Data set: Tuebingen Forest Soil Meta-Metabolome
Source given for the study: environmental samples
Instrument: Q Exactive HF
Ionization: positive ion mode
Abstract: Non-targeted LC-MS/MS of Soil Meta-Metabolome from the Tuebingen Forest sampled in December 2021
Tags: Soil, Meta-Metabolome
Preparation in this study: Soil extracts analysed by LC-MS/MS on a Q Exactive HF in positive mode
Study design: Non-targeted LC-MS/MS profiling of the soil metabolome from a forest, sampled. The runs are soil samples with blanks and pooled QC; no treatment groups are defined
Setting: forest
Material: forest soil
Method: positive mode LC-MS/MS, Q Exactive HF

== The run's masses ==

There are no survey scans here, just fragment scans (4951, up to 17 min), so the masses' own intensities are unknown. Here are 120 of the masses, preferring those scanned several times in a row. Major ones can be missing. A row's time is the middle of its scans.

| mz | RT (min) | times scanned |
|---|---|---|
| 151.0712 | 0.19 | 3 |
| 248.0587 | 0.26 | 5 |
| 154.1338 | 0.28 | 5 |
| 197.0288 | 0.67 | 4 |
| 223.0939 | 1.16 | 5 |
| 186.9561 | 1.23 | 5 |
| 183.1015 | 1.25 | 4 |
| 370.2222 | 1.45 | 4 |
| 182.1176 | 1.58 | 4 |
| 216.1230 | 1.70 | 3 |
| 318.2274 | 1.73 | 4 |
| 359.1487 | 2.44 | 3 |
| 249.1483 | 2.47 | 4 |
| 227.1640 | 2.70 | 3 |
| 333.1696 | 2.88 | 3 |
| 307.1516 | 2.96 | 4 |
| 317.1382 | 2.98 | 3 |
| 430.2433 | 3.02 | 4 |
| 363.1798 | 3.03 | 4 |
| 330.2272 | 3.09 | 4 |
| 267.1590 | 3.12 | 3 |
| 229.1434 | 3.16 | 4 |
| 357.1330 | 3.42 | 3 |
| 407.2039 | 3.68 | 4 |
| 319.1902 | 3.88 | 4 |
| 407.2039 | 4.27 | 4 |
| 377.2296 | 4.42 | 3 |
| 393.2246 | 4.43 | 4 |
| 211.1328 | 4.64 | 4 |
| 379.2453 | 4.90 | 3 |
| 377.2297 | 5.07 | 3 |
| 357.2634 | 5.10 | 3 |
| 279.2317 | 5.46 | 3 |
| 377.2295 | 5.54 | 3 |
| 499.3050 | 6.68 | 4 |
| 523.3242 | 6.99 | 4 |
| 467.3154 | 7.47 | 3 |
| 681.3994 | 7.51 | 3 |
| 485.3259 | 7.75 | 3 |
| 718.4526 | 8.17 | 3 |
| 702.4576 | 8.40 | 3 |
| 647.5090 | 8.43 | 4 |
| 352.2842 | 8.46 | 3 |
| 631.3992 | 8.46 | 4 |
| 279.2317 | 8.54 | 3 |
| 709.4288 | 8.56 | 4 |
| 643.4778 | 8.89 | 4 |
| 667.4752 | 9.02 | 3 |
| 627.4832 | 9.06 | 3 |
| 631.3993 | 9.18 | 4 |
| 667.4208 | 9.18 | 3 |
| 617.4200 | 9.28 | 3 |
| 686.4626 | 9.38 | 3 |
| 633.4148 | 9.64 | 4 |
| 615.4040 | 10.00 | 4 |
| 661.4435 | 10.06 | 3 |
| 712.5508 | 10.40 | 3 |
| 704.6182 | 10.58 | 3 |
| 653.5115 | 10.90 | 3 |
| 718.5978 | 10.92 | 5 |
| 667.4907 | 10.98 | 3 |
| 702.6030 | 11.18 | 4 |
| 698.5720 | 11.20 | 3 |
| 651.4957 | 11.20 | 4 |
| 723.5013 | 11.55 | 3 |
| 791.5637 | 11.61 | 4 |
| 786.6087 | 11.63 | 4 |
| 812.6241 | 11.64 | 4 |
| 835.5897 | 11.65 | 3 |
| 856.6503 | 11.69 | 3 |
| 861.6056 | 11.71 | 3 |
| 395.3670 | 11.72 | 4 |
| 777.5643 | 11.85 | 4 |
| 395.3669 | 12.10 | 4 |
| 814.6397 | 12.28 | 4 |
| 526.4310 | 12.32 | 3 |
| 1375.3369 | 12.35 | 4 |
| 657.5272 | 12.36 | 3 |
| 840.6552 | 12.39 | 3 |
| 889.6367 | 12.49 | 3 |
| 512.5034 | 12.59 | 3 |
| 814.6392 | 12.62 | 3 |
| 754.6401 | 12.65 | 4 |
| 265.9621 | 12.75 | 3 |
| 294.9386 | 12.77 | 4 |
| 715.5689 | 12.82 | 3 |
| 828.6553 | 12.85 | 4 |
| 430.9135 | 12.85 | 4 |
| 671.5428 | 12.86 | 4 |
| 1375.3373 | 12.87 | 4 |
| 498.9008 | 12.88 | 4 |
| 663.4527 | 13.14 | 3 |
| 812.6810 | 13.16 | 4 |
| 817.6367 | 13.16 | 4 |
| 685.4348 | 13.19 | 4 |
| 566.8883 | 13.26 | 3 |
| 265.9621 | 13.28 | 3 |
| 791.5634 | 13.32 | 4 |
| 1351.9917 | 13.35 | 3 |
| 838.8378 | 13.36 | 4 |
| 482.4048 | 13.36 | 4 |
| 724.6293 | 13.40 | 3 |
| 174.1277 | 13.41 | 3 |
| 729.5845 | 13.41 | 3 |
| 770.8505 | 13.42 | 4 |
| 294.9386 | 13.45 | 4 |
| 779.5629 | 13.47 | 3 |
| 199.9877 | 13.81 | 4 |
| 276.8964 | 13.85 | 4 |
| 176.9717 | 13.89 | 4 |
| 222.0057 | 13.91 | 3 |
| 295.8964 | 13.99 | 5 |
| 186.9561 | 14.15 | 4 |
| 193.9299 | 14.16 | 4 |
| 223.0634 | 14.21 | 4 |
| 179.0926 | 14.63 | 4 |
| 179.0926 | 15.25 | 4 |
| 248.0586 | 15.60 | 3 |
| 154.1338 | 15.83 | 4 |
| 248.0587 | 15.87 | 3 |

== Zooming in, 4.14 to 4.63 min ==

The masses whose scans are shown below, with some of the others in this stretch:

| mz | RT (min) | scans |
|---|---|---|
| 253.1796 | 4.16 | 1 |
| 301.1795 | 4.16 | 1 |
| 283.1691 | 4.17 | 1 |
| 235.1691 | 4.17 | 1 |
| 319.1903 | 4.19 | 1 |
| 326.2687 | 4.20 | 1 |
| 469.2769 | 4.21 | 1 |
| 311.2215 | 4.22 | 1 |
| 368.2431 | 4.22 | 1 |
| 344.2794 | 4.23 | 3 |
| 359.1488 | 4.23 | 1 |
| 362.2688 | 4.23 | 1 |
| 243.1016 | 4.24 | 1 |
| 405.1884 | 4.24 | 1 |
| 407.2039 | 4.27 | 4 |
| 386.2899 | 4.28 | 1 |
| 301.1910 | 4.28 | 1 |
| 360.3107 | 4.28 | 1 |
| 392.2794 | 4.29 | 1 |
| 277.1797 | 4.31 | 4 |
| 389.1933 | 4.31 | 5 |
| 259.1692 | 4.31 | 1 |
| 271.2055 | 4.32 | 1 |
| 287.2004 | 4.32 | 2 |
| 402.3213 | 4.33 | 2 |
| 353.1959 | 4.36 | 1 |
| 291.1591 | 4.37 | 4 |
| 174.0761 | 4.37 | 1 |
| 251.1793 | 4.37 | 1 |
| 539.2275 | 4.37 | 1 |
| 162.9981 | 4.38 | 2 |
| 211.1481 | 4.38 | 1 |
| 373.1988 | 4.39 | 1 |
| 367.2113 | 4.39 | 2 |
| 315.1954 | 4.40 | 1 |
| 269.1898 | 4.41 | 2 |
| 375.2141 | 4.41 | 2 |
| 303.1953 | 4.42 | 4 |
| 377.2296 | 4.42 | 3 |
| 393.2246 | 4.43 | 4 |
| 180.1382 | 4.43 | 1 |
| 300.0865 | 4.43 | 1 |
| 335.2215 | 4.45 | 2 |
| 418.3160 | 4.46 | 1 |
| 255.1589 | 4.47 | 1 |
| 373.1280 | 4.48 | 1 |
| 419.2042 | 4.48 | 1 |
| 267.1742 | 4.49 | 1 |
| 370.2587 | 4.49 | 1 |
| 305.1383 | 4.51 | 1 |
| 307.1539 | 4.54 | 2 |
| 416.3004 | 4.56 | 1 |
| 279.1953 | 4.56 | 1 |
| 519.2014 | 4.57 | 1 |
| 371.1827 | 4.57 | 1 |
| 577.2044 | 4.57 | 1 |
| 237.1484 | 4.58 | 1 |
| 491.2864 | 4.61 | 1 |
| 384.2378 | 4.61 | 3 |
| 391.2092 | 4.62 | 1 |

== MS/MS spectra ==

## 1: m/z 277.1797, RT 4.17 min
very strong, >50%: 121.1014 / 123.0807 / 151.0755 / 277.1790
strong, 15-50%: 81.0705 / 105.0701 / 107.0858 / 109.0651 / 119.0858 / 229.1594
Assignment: Composition C17H25O3+; not identified further.

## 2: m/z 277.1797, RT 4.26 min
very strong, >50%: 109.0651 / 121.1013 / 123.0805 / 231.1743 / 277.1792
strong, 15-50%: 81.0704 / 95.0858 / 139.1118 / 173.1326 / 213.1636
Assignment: Assigned product ions: 231.1743 C16H23O+, 213.1636 C16H21+, 123.0805 C8H11O+, 109.0651 C7H9O+. Composition C17H25O3+; not identified further.

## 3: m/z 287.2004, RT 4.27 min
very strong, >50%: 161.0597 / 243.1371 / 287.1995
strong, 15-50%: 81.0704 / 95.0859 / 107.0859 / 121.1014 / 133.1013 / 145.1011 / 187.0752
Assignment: Composition C19H27O2+; not identified further.

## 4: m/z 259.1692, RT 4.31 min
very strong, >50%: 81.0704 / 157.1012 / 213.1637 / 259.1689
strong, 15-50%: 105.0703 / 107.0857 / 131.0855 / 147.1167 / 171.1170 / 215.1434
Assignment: Composition C17H23O2+; not identified further.

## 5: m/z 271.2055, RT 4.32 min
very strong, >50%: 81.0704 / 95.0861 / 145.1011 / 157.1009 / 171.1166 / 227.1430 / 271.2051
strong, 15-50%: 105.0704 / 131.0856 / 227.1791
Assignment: Composition C19H27O+; not identified further.

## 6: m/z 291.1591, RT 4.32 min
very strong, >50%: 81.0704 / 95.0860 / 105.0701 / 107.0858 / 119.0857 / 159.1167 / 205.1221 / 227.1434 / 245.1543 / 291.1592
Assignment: Composition C17H23O4+; not identified further.

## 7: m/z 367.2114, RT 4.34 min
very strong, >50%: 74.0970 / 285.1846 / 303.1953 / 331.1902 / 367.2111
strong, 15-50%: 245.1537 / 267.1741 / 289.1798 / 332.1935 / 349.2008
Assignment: Losses from the precursor: H2O to 349.2008, 2 H2O to 331.1902, CH2O2 + H2O to 303.1953. Peaks explained: 331.1902 C20H27O4+, 285.1846 C19H25O2+. C20H31O6+; most likely C20H30O6 as [M+H]+. No structure assigned.

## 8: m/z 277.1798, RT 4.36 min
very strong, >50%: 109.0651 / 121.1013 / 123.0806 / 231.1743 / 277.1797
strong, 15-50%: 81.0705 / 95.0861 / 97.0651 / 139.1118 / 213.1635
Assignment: Assigned ions: 231.1743 C16H23O+, 213.1635 C16H21+, 123.0806 C8H11O+, 109.0651 C7H9O+, 97.0651 C6H9O+, 95.0861 C7H11+. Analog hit: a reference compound | C=C1CCC2C(C)(C(=O)O)CCCC2(C)C1CCC(=CCO)CO | [M+H-H2O]+ | delta -42.0470 | -C3H6. That gives C17H25O3+. The scaffold is a hypothesis.

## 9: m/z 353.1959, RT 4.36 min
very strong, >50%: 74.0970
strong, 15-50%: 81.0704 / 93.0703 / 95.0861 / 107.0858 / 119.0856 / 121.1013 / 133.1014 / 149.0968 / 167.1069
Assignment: C19H29O6+; most likely C19H28O6 as [M+H]+. No structure assigned.

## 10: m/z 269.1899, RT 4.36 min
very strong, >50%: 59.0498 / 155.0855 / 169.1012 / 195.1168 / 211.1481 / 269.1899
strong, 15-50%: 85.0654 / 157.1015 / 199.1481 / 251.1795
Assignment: Composition C19H25O+; not identified further. Possibly formed in the source.

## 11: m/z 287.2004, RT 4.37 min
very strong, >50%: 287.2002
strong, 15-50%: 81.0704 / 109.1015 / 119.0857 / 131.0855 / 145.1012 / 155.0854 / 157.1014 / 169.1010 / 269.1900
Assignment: Composition C19H27O2+; not identified further.

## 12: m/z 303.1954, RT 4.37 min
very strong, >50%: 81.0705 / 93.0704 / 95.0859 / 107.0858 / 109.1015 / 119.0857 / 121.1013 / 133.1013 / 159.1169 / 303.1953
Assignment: Composition C19H27O3+; not identified further.

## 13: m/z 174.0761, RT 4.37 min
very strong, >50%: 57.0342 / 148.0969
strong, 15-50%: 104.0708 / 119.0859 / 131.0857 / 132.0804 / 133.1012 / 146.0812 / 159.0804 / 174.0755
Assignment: Losses from the precursor: CO to 146.0812. Composition C7H12NO4+; not identified further.

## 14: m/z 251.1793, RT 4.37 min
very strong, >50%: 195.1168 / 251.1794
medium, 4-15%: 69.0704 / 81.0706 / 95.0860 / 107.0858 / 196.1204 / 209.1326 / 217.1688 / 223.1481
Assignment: Composition C19H23+; not identified further. Possibly formed in the source.

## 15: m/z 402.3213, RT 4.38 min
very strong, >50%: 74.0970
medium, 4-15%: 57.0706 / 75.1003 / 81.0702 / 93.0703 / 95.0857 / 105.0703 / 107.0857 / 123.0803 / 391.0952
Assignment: Tentative composition C22H44NO5+.

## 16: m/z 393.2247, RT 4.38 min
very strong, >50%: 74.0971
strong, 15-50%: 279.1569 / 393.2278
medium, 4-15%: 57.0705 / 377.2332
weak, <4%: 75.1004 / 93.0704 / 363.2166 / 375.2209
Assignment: Composition C20H34NaO6+; not identified further. Another ion of the same compound would help confirm this. Much of the strong signal is not assigned to this ion.

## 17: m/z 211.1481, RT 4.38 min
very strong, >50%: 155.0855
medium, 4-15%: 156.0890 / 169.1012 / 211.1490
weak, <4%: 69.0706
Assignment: Composition C16H19+; not identified further.

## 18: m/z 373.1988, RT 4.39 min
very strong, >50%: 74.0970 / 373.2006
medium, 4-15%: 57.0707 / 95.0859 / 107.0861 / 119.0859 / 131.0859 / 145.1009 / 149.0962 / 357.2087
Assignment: Assigned product ions: 119.0859 C9H11+, 107.0861 C8H11+, 95.0859 C7H11+, 57.0707 C4H9+. C20H30NaO5+; most likely C20H30O5 as [M+Na]+. No structure assigned.

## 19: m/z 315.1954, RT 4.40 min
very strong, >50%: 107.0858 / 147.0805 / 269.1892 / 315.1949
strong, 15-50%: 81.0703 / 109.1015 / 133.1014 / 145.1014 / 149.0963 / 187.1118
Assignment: Composition C20H27O3+; not identified further. Class: Prenol lipids.

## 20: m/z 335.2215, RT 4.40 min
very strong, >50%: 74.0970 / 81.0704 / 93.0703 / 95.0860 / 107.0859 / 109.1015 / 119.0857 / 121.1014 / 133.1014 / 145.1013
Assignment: Composition C20H31O4+; not identified further.

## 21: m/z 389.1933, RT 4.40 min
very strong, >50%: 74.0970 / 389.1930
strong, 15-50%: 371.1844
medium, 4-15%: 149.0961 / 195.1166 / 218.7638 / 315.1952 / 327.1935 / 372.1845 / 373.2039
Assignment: Losses from the precursor: H2O to 371.1844. Fragments: 371.1844 C20H28NaO5+, 327.1935 C19H28NaO3+, 315.1952 C20H27O3+, 195.1166 C15H15+. C20H30NaO6+; most likely C20H30O6 as [M+Na]+. No structure assigned.

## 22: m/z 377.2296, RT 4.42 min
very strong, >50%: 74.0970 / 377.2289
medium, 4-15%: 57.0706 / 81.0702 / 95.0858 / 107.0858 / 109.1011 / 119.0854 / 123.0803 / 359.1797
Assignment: Fragments: 107.0858 C8H11+, 57.0706 C4H9+. C20H34NaO5+; most likely C20H34O5 as [M+Na]+. No structure assigned.

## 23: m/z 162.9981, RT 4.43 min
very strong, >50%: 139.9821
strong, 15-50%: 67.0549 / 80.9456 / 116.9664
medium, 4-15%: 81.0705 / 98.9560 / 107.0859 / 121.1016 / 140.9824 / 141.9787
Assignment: Likely inorganic or metal-containing ion.

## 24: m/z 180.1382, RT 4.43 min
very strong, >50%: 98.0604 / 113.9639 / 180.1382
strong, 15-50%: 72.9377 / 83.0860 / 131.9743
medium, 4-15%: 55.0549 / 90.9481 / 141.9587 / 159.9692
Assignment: Fragments: 98.0604 C5H8NO+, 83.0860 C6H11+. Composition C11H18NO+; not identified further.

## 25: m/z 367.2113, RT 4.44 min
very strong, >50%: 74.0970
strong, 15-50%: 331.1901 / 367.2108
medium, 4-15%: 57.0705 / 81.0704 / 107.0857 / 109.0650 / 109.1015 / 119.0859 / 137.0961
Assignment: Losses from the precursor: 2 H2O to 331.1901. Fragment formulas: 331.1901 C20H27O4+, 107.0857 C8H11+, 57.0705 C4H9+. C20H31O6+; most likely C20H30O6 as [M+H]+. No structure assigned. Much of the strong signal is not assigned to this ion.

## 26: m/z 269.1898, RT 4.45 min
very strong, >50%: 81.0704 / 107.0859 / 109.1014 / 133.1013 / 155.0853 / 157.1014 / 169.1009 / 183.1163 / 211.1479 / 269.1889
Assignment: Composition C19H25O+; not identified further.

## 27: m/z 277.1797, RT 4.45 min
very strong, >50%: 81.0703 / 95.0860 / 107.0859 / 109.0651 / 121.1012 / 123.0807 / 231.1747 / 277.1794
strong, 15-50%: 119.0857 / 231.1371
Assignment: Composition C17H25O3+; not identified further.
Chance of each structure for C17H24O3 [M+H]+:
  14% 13-Keto-8(14)-Podocarpen-18-oic acid, CC1(C(=O)O)CCCC2(C)C3CCC(=O)C=C3CCC12
  86% none of these

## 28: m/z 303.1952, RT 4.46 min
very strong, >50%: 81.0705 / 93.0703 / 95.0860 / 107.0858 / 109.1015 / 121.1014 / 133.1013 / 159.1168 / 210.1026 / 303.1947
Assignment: Peaks explained: 109.1015 C8H13+, 107.0858 C8H11+, 95.0860 C7H11+. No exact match. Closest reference: 3,8,12,16-tetramethyl-7,18-dioxatricyclo[13.3.0.06,8]octadeca-2,11,15-trien-17-one, CC1=CCCC2(C)OC2CCC(C)=CC2OC(=O)C(C)=C2CC1 ([M+H]+ 317.2111), shifted by -14.0157 (-CH2). Likely C19H26O3, observed as [M+H]+. The link is tentative.

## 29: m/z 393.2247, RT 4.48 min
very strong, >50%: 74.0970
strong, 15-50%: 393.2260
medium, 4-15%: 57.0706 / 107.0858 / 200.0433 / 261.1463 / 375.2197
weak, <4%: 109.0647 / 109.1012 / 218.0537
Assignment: Tentative composition C20H34NaO6+. Another ion of the same compound would help confirm this. Much of the strong signal is not assigned to this ion.

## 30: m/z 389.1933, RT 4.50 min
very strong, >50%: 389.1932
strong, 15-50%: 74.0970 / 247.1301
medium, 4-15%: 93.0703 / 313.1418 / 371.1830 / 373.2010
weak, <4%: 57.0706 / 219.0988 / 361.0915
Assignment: Losses from the precursor: H2O to 371.1830. C20H30NaO6+; most likely C20H30O6 as [M+Na]+. No structure assigned.

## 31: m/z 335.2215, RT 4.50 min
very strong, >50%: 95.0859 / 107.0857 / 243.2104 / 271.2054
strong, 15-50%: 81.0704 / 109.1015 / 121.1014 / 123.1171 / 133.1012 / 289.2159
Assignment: C20H31O4+; most likely C20H30O4 as [M+H]+. No structure assigned.
Chance of each structure for C20H30O4 [M+H]+:
  12% C=CC1(C)CC(O)C2(CCC3C(C)(C(=O)O)CCCC3(C)C2=O)C1
  10% CC1(C(=O)O)CCCC2(C)C3CCC4CC3(CCC12)CC4C(=O)O
  5% Agathic acid, C=C1CCC2C(C)(C(=O)O)CCCC2(C)C1CCC(C)=CC(=O)O
  4% CC12CCC3C4(C)CCCC(C)(C(=O)O)C4CCC3(C1)C(O)C2=O
  4% CC1C(=O)C23CCC4C(C)(C(=O)O)CCCC4(C)C2(O)CCC1C3
  65% none of these

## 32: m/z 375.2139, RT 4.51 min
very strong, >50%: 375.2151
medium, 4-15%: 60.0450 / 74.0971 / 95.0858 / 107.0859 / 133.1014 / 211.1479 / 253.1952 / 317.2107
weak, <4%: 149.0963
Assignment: Tentative composition C20H32NaO5+.
Chance of each structure for C20H32O5 [M+Na]+:
  25% Thromboxane A2, CCCCCC(O)C=CC1OC2CC(O2)C1CC=CCCCC(=O)O
  75% none of these

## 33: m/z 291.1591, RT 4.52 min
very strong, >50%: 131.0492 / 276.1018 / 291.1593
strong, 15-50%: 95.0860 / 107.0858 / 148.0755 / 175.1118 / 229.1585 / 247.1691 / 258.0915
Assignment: Losses from the precursor: CO2 to 247.1691. Composition C17H23O4+; not identified further. This scan alone may not settle the call.

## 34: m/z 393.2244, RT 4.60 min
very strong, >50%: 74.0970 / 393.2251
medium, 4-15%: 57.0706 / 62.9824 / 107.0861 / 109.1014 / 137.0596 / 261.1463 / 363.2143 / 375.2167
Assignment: Tentative composition C20H34NaO6+. Another ion of the same compound would help confirm this. Much of the strong signal is not assigned to this ion.

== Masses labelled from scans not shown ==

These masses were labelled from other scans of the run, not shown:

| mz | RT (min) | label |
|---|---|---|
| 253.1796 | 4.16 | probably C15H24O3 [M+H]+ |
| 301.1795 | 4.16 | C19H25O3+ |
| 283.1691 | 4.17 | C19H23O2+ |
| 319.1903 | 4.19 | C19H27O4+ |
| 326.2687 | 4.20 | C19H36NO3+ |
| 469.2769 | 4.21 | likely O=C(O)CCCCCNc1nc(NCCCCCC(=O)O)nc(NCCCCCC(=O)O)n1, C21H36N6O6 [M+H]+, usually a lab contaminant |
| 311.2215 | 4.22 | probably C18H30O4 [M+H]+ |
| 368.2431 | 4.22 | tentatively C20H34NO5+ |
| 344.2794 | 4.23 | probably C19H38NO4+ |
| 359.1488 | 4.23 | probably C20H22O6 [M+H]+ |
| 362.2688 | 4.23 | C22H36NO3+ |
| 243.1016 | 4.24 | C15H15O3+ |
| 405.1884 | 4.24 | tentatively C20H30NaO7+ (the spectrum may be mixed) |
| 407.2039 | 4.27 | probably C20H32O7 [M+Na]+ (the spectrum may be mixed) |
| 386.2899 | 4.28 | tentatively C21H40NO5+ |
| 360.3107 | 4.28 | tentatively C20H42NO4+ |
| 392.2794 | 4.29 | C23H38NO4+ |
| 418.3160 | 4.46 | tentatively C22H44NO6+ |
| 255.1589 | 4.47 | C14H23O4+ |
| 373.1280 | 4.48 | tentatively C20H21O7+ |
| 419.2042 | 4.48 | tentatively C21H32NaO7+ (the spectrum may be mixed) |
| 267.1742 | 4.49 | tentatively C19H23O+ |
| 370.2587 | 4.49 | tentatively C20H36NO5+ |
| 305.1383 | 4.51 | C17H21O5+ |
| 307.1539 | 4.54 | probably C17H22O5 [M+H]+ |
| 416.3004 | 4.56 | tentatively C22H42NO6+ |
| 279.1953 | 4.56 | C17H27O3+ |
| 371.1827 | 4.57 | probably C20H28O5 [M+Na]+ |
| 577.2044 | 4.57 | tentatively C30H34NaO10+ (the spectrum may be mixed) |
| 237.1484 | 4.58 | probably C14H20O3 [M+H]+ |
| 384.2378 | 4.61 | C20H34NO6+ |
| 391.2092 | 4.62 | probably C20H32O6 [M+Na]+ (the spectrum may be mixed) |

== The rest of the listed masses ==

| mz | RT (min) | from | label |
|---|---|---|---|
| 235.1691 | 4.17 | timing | probably [M+H-H2O]+ of the molecule that gives 253.1796 (C15H24O3) |
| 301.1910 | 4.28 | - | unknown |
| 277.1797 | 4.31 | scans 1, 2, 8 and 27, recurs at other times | C17H25O3+ (perhaps background, or a peak's tail) |
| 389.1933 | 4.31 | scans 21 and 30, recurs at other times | probably C20H30O6 [M+Na]+ (perhaps background, or a peak's tail) |
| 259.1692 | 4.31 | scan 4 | C17H23O2+ |
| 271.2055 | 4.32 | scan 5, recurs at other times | C19H27O+ (perhaps background, or a peak's tail) |
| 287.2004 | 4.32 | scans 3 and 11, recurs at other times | C19H27O2+ (perhaps background, or a peak's tail) |
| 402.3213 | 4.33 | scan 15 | tentatively C22H44NO5+ |
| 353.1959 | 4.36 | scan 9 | probably C19H28O6 [M+H]+ |
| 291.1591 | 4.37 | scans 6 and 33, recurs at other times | C17H23O4+ (perhaps background, or a peak's tail) |
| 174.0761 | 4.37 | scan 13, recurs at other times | probably C7H12NO4+ (perhaps background, or a peak's tail) |
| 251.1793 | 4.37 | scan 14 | C19H23+ |
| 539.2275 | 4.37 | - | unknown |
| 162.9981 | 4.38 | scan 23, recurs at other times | probably an inorganic or metal-containing ion (perhaps background, or a peak's tail) |
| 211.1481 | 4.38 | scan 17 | C16H19+ |
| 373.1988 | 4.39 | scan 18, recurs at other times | probably C20H30O5 [M+Na]+ (perhaps background, or a peak's tail) |
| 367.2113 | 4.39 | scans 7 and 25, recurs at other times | probably C20H30O6 [M+H]+ (perhaps background, or a peak's tail) |
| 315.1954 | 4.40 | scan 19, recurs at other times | C20H27O3+ (perhaps background, or a peak's tail) |
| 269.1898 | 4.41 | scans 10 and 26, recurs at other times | C19H25O+ (perhaps background, or a peak's tail) |
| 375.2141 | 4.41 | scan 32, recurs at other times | tentatively C20H32NaO5+ (perhaps background, or a peak's tail) |
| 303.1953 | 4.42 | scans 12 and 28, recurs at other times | probably C19H26O3 [M+H]+ (perhaps background, or a peak's tail) |
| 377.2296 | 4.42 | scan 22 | probably C20H34O5 [M+Na]+ |
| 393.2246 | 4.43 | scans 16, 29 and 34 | probably C20H34NaO6+ (the spectrum may be mixed) |
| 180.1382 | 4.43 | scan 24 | C11H18NO+ |
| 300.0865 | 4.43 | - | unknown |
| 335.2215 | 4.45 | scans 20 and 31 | probably C20H30O4 [M+H]+ |
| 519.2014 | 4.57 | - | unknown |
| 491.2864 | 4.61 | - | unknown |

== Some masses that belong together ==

- At 4.16 min, 2 masses probably come from one molecule, C15H24O3: 253.1796 [M+H]+ and 235.1691 [M+H-H2O]+.